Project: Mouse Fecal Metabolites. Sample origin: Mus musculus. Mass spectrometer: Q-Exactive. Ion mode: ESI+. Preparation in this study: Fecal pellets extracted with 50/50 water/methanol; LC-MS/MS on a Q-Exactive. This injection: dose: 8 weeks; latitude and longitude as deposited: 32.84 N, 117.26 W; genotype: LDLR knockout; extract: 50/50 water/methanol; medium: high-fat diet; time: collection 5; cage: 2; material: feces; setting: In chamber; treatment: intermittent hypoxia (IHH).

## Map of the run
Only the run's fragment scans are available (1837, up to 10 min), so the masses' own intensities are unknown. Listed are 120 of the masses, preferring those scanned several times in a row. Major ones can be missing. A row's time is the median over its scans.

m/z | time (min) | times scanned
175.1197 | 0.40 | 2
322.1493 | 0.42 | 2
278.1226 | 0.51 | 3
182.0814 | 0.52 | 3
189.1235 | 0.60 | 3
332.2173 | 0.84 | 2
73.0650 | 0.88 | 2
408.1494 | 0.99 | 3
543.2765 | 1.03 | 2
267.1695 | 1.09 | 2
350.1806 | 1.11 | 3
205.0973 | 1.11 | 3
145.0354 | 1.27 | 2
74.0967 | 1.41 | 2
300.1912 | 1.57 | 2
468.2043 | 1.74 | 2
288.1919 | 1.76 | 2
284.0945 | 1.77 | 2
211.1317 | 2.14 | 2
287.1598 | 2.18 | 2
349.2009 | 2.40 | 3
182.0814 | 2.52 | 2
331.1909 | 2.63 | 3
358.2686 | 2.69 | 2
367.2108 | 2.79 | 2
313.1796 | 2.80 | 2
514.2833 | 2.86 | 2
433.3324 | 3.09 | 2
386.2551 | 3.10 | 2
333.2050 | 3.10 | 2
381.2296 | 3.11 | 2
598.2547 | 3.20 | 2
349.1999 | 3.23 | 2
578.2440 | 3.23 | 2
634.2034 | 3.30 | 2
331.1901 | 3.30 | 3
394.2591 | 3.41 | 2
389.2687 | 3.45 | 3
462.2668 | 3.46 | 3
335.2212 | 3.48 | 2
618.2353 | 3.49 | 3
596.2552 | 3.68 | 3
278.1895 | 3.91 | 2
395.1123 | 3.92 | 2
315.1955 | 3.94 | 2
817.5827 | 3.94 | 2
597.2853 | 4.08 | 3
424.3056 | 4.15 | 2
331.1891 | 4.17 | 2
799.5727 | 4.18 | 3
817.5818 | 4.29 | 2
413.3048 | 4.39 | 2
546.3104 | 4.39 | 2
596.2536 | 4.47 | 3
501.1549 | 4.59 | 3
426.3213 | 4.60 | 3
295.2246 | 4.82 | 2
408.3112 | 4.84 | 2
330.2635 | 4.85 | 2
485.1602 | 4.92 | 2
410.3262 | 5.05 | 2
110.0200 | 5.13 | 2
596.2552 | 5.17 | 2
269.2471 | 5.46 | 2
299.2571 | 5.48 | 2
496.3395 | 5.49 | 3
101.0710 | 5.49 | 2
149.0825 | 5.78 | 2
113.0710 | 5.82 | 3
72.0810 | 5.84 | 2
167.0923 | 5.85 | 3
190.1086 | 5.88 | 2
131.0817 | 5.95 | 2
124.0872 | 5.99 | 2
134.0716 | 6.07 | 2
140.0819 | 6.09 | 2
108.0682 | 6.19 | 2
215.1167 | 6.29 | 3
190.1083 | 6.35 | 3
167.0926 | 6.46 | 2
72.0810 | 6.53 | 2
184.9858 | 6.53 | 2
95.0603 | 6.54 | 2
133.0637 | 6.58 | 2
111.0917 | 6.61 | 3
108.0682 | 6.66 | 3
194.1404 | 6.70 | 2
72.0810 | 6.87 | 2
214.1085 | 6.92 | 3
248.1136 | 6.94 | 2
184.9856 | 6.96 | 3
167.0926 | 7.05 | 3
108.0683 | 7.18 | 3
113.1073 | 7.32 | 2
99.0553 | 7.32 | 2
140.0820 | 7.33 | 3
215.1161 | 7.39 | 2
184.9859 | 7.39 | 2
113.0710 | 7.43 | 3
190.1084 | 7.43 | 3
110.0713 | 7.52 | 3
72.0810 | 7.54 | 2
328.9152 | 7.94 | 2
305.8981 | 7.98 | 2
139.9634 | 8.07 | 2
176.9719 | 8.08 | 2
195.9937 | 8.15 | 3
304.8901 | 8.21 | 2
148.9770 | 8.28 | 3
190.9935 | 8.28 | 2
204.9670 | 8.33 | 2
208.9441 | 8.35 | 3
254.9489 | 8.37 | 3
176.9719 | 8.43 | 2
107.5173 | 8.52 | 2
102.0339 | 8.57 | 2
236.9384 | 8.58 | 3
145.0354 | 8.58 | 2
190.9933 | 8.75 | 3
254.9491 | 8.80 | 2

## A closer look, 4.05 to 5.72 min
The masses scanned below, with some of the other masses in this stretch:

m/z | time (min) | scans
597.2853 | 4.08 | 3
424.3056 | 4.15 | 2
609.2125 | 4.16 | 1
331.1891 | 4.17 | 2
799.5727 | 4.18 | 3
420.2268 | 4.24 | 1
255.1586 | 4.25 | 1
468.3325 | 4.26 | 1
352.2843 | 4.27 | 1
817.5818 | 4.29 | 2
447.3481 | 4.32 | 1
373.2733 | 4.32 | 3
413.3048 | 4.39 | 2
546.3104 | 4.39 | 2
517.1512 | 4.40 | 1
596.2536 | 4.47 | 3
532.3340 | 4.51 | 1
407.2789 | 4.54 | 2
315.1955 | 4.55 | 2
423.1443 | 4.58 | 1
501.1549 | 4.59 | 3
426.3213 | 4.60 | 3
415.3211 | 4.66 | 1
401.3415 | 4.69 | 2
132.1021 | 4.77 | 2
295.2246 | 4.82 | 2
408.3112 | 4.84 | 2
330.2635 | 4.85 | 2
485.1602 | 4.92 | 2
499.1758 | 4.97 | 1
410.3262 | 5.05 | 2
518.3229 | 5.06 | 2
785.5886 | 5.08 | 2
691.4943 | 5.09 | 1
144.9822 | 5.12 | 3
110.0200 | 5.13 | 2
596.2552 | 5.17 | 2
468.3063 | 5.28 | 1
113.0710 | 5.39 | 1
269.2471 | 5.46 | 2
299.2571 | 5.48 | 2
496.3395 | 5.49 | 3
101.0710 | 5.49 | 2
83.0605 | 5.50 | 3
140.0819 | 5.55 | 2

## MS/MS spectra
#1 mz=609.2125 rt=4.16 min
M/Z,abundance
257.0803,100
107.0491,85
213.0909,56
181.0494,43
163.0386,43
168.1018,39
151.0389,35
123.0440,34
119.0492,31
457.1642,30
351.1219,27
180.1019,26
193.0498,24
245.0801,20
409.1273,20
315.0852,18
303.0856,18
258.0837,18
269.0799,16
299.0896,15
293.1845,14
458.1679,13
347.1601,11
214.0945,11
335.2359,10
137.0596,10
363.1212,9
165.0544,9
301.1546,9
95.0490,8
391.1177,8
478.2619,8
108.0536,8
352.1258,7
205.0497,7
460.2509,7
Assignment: Likely formula C36H32O9 ([M+H]+, ion C36H33O9+). Estimated probability 0.91.
Peaks: 457.1642 C28H25O6+; 409.1273 C23H21O7+; 391.1177 C23H19O6+; 363.1212 C22H19O5+; 351.1219 C21H19O5+; 315.0852 C17H15O6+; 303.0856 C16H15O6+; 299.0896 C17H15O5+; 269.0799 C16H13O4+; 257.0803 C15H13O4+; 245.0801 C14H13O4+; 213.0909 C14H13O2+; 205.0497 C11H9O4+; 193.0498 C10H9O4+; 181.0494 C9H9O4+; 165.0544 C9H9O3+; 163.0386 C9H7O3+; 151.0389 C8H7O3+; 137.0596 C8H9O2+; 123.0440 C7H7O2+; 119.0492 C8H7O+; 107.0491 C7H7O+; 95.0490 C6H7O+

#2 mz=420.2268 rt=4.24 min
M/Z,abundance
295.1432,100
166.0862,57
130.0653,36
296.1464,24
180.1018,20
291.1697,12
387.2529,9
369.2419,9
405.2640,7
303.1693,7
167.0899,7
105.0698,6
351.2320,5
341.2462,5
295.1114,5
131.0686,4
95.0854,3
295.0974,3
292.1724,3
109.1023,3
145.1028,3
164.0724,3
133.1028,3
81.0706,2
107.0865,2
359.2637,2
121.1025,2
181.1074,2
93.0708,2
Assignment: Likely formula C25H29N3O3 ([M+H]+, ion C25H30N3O3+). Estimated probability 0.80.
Peaks: 303.1693 C17H23N2O3+; 295.1432 C18H19N2O2+; 295.1114 C22H15O+; 291.1697 C16H23N2O3+; 180.1018 C10H14NO2+; 166.0862 C9H12NO2+; 130.0653 C9H8N+; 105.0698 C8H9+

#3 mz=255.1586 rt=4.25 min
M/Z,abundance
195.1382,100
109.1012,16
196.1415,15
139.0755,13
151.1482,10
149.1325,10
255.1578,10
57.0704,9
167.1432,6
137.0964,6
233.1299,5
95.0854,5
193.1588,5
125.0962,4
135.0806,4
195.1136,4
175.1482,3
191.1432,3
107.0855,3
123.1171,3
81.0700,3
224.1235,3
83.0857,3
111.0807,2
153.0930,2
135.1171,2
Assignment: Likely formula C14H22O4 ([M+H]+, ion C14H23O4+). Estimated probability 0.90.
Peaks: 255.1578 C14H23O4+ (precursor); 195.1382 C12H19O2+ loss of C2H4O2; 193.1588 C13H21O+ loss of CH2O3; 167.1432 C11H19O+ loss of C3H4O3; 151.1482 C11H19+; 149.1325 C11H17+; 139.0755 C8H11O2+; 137.0964 C9H13O+; 109.1012 C8H13+; 95.0854 C7H11+; 57.0704 C4H9+

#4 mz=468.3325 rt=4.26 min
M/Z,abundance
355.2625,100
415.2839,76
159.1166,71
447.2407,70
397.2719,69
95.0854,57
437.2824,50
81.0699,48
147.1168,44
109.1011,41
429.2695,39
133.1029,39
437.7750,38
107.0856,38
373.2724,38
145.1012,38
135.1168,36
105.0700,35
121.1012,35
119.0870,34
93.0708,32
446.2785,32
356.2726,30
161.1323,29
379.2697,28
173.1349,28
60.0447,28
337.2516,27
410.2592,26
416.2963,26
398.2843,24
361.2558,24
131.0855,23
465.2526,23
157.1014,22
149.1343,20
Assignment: Tentative composition C26H46NO6+. This scan alone may not settle the call. Estimated probability 0.78.
Peaks: 415.2839 C26H39O4+ loss of 2 H2O + NH3; 398.2843 C26H38O3+•; 397.2719 C26H37O3+; 379.2697 C22H37NO4+•; 373.2724 C24H37O3+; 356.2726 C24H36O2+•; 355.2625 C24H35O2+; 337.2516 C24H33O+; 161.1323 C12H17+; 159.1166 C12H15+; 157.1014 C12H13+; 147.1168 C11H15+; 145.1012 C11H13+; 135.1168 C10H15+; 131.0855 C10H11+; 121.1012 C9H13+; 109.1011 C8H13+; 107.0856 C8H11+; 105.0700 C8H9+; 95.0854 C7H11+; 93.0708 C7H9+; 81.0699 C6H9+

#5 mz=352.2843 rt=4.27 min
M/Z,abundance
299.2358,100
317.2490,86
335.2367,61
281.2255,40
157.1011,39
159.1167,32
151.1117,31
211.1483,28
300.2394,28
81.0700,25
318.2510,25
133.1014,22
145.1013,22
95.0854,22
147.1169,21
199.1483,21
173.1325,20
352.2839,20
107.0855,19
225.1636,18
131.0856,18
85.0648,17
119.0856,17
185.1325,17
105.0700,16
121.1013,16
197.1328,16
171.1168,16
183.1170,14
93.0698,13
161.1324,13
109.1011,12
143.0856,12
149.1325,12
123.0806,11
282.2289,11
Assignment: Likely formula C21H34O3 ([M+NH4]+, ion C21H38NO3+). Estimated probability 0.74. Class: Steroids and steroid derivatives.
Peaks: 352.2839 C21H38NO3+ (precursor); 317.2490 C21H33O2+ loss of H2O + NH3; 299.2358 C21H31O+ loss of 2 H2O + NH3; 281.2255 C21H29+; 185.1325 C14H17+; 183.1170 C14H15+; 173.1325 C13H17+; 171.1168 C13H15+; 161.1324 C12H17+; 159.1167 C12H15+; 157.1011 C12H13+; 151.1117 C10H15O+; 149.1325 C11H17+; 147.1169 C11H15+; 145.1013 C11H13+; 143.0856 C11H11+; 133.1014 C10H13+; 131.0856 C10H11+; 123.0806 C8H11O+; 121.1013 C9H13+; 119.0856 C9H11+; 109.1011 C8H13+; 107.0855 C8H11+; 105.0700 C8H9+; 95.0854 C7H11+; 93.0698 C7H9+; 85.0648 C5H9O+; 81.0700 C6H9+
Ranked candidates for C21H34O3 [M+NH4]+: CC(=O)C1CCC2C3CC(O)C4CC(O)CCC4(C)C3CCC12C: 0.34; 5alpha-pregnan-3alpha,11beta-diol-20-one, CC(=O)C1CCC2C3CCC4CC(O)CCC4(C)C3C(O)CC12C: 0.24; CC(=O)C1(O)CCC2C3CCC4CC(O)CCC4(C)C3CCC21C: 0.07; 3alpha,12alpha-Dihydroxy-5beta-pregnan-20-one, CC(=O)C1CCC2C3CCC4CC(O)CCC4(C)C3CC(O)C12C: 0.06; CCC1C(=O)CC2C3CCC4CC(O)C(O)CC4(C)C3CCC12C: 0.03; not listed: 0.26

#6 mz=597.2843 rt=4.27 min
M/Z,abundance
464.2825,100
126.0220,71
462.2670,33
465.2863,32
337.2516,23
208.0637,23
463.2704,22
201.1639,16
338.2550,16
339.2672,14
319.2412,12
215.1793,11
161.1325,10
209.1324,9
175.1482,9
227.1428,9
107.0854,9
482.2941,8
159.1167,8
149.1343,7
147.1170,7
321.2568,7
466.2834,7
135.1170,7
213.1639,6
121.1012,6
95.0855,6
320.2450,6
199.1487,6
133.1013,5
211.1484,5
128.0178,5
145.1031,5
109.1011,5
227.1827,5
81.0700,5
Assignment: Tentatively Taurochenodeoxycholic acid 3-sulfate, CC(CCC(=O)NCCS(=O)(=O)O)C1CCC2C3C(O)CC4CC(OS(=O)(=O)O)CCC4(C)C3CCC12C or a related isomer (C26H45NO9S2, [M+NH4]+). Estimated probability 0.58.
Peaks: 482.2941 C23H48NO5S2+; 466.2834 C22H44NO7S+; 464.2825 C22H42NO9+; 463.2704 C23H43O7S+; 462.2670 C22H40NO9+; 339.2672 C24H35O+; 338.2550 C16H36NO6+; 227.1827 C14H27S+; 227.1428 C16H19O+; 215.1793 C16H23+; 213.1639 C16H21+; 211.1484 C16H19+; 208.0637 C7H14NO4S+; 201.1639 C15H21+; 199.1487 C15H19+; 175.1482 C13H19+; 161.1325 C12H17+; 159.1167 C12H15+; 147.1170 C11H15+; 135.1170 C10H15+; 133.1013 C10H13+; 126.0220 C2H8NO3S+; 121.1012 C9H13+; 109.1011 C8H13+; 107.0854 C8H11+; 95.0855 C7H11+; 81.0700 C6H9+
Ranked candidates for C26H45NO9S2 [M+NH4]+: Taurochenodeoxycholic acid 3-sulfate, CC(CCC(=O)NCCS(=O)(=O)O)C1CCC2C3C(O)CC4CC(OS(=O)(=O)O)CCC4(C)C3CCC12C: 0.18; Taurochenodeoxycholic acid 7-sulfate, CC(CCC(=O)NCCS(=O)(=O)O)C1CCC2C3C(OS(=O)(=O)O)CC4CC(O)CCC4(C)C3CCC12C: 0.04; not listed: 0.78

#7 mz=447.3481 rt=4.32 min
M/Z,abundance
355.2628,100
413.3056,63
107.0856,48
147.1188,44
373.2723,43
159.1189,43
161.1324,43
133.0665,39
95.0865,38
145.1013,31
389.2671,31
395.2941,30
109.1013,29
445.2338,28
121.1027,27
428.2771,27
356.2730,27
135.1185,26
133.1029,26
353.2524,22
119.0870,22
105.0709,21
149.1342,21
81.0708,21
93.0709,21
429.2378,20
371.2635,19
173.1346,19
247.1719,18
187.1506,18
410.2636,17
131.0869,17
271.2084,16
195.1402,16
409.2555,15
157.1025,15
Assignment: Tentative composition C28H47O4+. This scan alone may not settle the call.

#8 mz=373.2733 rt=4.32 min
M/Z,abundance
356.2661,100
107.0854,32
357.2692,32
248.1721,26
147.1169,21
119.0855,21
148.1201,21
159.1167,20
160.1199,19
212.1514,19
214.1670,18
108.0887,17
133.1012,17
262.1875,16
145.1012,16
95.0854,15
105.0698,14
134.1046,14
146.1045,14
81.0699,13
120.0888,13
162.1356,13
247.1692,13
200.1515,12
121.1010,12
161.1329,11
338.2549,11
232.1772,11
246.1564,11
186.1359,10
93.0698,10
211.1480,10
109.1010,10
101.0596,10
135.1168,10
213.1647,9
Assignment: Tentative composition C24H37O3+. May be an in-source fragment. Much of the strong signal is not assigned to this ion.

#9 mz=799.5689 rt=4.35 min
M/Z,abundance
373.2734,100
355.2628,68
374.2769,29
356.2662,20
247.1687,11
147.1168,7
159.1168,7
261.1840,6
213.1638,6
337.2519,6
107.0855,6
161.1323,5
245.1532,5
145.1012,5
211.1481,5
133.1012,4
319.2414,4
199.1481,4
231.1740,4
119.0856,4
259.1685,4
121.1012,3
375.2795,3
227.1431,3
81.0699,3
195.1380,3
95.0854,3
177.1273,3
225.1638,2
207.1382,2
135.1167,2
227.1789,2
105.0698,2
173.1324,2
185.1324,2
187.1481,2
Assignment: Tentative composition C48H79O9+. Another ion of the same compound would help confirm this. Estimated probability 0.89.
Peaks: 373.2734 C24H37O3+; 355.2628 C24H35O2+; 337.2519 C24H33O+; 261.1840 C17H25O2+; 247.1687 C16H23O2+; 245.1532 C16H21O2+; 213.1638 C16H21+; 211.1481 C16H19+; 161.1323 C12H17+; 159.1168 C12H15+; 147.1168 C11H15+; 145.1012 C11H13+; 133.1012 C10H13+; 107.0855 C8H11+

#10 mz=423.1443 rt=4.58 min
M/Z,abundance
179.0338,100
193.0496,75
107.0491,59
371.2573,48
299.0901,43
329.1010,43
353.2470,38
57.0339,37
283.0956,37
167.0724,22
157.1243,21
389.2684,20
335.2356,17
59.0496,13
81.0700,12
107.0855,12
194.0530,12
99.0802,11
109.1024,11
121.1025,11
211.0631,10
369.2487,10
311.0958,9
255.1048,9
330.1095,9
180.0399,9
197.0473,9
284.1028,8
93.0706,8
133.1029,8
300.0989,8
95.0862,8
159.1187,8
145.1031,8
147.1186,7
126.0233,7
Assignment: Likely formula C24H22O7 ([M+H]+, ion C24H23O7+). Estimated probability 0.91.
Peaks: 329.1010 C18H17O6+ loss of C6H6O; 299.0901 C17H15O5+; 283.0956 C17H15O4+; 193.0496 C10H9O4+; 179.0338 C9H7O4+; 107.0855 C8H11+; 107.0491 C7H7O+; 99.0802 C6H11O+; 95.0862 C7H11+; 93.0706 C7H9+; 81.0700 C6H9+; 59.0496 C3H7O+; 57.0339 C3H5O+

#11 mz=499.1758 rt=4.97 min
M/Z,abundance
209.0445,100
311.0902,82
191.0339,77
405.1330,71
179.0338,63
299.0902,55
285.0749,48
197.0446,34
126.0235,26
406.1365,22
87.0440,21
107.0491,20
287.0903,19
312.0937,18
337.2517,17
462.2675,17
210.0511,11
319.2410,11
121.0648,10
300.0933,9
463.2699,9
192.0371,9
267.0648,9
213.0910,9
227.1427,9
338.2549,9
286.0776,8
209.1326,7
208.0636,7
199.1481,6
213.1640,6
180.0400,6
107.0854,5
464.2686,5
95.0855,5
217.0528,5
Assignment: Likely formula C30H26O7 ([M+H]+, ion C30H27O7+). Estimated probability 0.99. Class: Diarylheptanoids.
Peaks: 405.1330 C24H21O6+ loss of C6H6O; 311.0902 C18H15O5+; 299.0902 C17H15O5+; 287.0903 C16H15O5+; 285.0749 C16H13O5+; 267.0648 C16H11O4+; 227.1427 C16H19O+; 213.0910 C14H13O2+; 210.0511 C10H10O5+•; 209.1326 C16H17+; 209.0445 C10H9O5+; 199.1481 C15H19+; 197.0446 C9H9O5+; 191.0339 C10H7O4+; 179.0338 C9H7O4+; 121.0648 C8H9O+; 107.0854 C8H11+; 107.0491 C7H7O+; 95.0855 C7H11+; 87.0440 C4H7O2+

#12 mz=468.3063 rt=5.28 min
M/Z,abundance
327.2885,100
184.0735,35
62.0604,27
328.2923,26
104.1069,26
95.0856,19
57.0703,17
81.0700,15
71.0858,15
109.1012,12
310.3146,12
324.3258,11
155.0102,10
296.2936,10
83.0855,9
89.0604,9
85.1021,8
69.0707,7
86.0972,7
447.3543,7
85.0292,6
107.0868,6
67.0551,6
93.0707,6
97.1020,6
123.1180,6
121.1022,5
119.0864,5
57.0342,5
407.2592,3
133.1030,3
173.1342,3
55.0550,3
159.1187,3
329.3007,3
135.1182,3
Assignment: Ion formula C22H47NO7P+; adduct and structure open. Estimated probability 1.00. Class: Glycerophospholipids.
Peaks: 327.2885 C20H39O3+; 324.3258 C21H42NO+; 296.2936 C19H38NO+; 184.0735 C5H15NO4P+; 155.0102 C3H8O5P+; 121.1022 C9H13+; 119.0864 C9H11+; 109.1012 C8H13+; 104.1069 C5H14NO+; 97.1020 C7H13+; 95.0856 C7H11+; 93.0707 C7H9+; 89.0604 C4H9O2+; 86.0972 C5H12N+; 85.1021 C6H13+; 85.0292 C4H5O2+; 83.0855 C6H11+; 81.0700 C6H9+; 71.0858 C5H11+; 69.0707 C5H9+; 67.0551 C5H7+; 62.0604 C2H8NO+; 57.0703 C4H9+; 57.0342 C3H5O+

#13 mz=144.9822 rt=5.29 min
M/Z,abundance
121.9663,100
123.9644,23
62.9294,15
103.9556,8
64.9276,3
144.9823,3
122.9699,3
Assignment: Likely inorganic or metal-containing ion. Estimated probability 0.80.

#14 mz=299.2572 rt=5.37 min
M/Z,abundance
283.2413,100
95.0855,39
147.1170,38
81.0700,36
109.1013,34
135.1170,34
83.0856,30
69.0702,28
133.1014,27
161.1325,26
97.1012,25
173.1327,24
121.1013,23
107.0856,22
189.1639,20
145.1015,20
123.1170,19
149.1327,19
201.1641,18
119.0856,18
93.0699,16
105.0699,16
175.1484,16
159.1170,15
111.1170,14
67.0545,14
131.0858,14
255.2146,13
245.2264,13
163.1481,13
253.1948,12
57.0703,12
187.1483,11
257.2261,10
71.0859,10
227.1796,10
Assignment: Tentative composition C18H35O3+. This scan alone may not settle the call. Estimated probability 0.83.
Peaks: 245.2264 C18H29+ loss of 3 H2O; 201.1641 C15H21+; 163.1481 C12H19+; 161.1325 C12H17+; 159.1170 C12H15+; 149.1327 C11H17+; 147.1170 C11H15+; 145.1015 C11H13+; 135.1170 C10H15+; 133.1014 C10H13+; 131.0858 C10H11+; 123.1170 C9H15+; 121.1013 C9H13+; 119.0856 C9H11+; 111.1170 C8H15+; 109.1013 C8H13+; 107.0856 C8H11+; 105.0699 C8H9+; 97.1012 C7H13+; 95.0855 C7H11+; 93.0699 C7H9+; 83.0856 C6H11+; 81.0700 C6H9+; 71.0859 C5H11+; 69.0702 C5H9+; 67.0545 C5H7+; 57.0703 C4H9+
Ranked candidates for C18H34O3 [M+H]+: FA 18:1+1O, CCCCCCCCC1OC1CCCCCCCC(=O)O: 0.05; not listed: 0.95

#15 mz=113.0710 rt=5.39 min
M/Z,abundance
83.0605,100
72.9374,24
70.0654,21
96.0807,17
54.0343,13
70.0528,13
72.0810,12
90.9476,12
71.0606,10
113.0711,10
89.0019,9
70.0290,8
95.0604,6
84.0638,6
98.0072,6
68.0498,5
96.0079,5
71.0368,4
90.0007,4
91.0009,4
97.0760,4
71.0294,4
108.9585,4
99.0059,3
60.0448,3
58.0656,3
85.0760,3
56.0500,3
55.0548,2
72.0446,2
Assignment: Likely formula C5H8N2O ([M+H]+, ion C5H9N2O+). Estimated probability 0.76.
Peaks: 113.0711 C5H9N2O+ (precursor); 95.0604 C5H7N2+ loss of H2O; 83.0605 C4H7N2+ loss of CH2O; 71.0606 C3H7N2+ loss of C2H2O; 70.0654 C4H8N+ loss of HNCO; 70.0290 C3H4NO+ loss of C2H5N; 68.0498 C4H6N+ loss of CH3NO; 54.0343 C3H4N+ loss of C2H5NO

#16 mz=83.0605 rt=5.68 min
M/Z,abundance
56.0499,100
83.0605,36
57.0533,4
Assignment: Likely formula C4H6N2 ([M+H]+, ion C4H7N2+). Estimated probability 0.95.
Peaks: 83.0605 C4H7N2+ (precursor); 56.0499 C3H6N+ loss of HCN
Ranked candidates for C4H6N2 [M+H]+: Fomepizole, Cc1cn[nH]c1: 0.39; 4-methylimidazole, Cc1cnc[nH]1: 0.09; not listed: 0.52

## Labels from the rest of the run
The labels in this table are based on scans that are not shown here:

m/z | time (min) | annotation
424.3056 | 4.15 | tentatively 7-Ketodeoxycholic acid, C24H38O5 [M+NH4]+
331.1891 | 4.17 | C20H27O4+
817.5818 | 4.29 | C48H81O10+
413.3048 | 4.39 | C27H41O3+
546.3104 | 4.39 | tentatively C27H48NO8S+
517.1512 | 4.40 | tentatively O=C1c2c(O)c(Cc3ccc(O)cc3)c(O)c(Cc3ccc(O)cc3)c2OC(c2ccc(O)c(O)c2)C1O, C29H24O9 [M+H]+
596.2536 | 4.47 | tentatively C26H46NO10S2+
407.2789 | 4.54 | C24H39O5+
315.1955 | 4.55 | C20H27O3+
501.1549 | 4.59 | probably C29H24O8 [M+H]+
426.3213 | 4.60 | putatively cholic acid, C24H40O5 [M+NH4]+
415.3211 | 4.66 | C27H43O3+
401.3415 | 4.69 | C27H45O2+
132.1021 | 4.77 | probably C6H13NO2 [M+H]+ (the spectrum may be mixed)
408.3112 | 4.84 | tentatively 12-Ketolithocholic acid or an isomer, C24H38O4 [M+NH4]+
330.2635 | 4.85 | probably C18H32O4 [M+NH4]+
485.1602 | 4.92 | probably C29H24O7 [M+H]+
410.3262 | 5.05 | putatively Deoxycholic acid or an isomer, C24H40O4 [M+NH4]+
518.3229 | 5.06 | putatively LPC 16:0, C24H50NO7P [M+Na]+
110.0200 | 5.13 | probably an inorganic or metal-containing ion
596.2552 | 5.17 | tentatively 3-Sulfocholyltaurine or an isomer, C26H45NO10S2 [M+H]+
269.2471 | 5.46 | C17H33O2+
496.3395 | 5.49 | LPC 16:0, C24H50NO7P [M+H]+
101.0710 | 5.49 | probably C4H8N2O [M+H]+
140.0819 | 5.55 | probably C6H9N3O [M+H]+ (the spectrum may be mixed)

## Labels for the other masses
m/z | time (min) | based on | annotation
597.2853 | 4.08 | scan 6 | tentatively Taurochenodeoxycholic acid 3-sulfate or an isomer, C26H45NO9S2 [M+NH4]+
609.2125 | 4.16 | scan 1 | probably C36H32O9 [M+H]+
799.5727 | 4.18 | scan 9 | tentatively C48H79O9+
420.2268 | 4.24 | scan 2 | probably C25H29N3O3 [M+H]+
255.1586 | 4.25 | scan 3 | probably C14H22O4 [M+H]+
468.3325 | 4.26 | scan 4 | tentatively C26H46NO6+
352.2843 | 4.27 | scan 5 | probably C21H34O3 [M+NH4]+
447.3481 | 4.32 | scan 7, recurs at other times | tentatively C28H47O4+ (perhaps background, or a peak's tail)
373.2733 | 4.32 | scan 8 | tentatively C24H37O3+ (the spectrum may be mixed)
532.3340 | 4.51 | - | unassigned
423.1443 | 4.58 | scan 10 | probably C24H22O7 [M+H]+
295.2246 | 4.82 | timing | probably [M+H-H2O]+ of the molecule that gives 330.2635 (C18H32O4)
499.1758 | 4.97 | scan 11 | probably C30H26O7 [M+H]+
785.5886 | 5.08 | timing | probably [2M+H]+ of the molecule that gives 410.3262 (putatively Deoxycholic acid or an isomer)
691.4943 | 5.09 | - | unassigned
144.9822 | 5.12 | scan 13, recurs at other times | probably an inorganic or metal-containing ion (perhaps background, or a peak's tail)
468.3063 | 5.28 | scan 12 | C22H47NO7P+
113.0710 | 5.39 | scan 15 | probably C5H8N2O [M+H]+
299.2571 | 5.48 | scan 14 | tentatively C18H35O3+
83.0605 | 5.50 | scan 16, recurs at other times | probably C4H6N2 [M+H]+ (perhaps background, or a peak's tail)

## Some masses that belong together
- At 4.85 min, 2 masses probably come from one molecule, C18H32O4: 330.2635 [M+NH4]+ and 295.2246 [M+H-H2O]+.
- At 5.05 min, 2 masses probably come from one molecule, putatively Deoxycholic acid or an isomer (C24H40O4): 410.3262 [M+NH4]+ and 785.5886 [2M+H]+.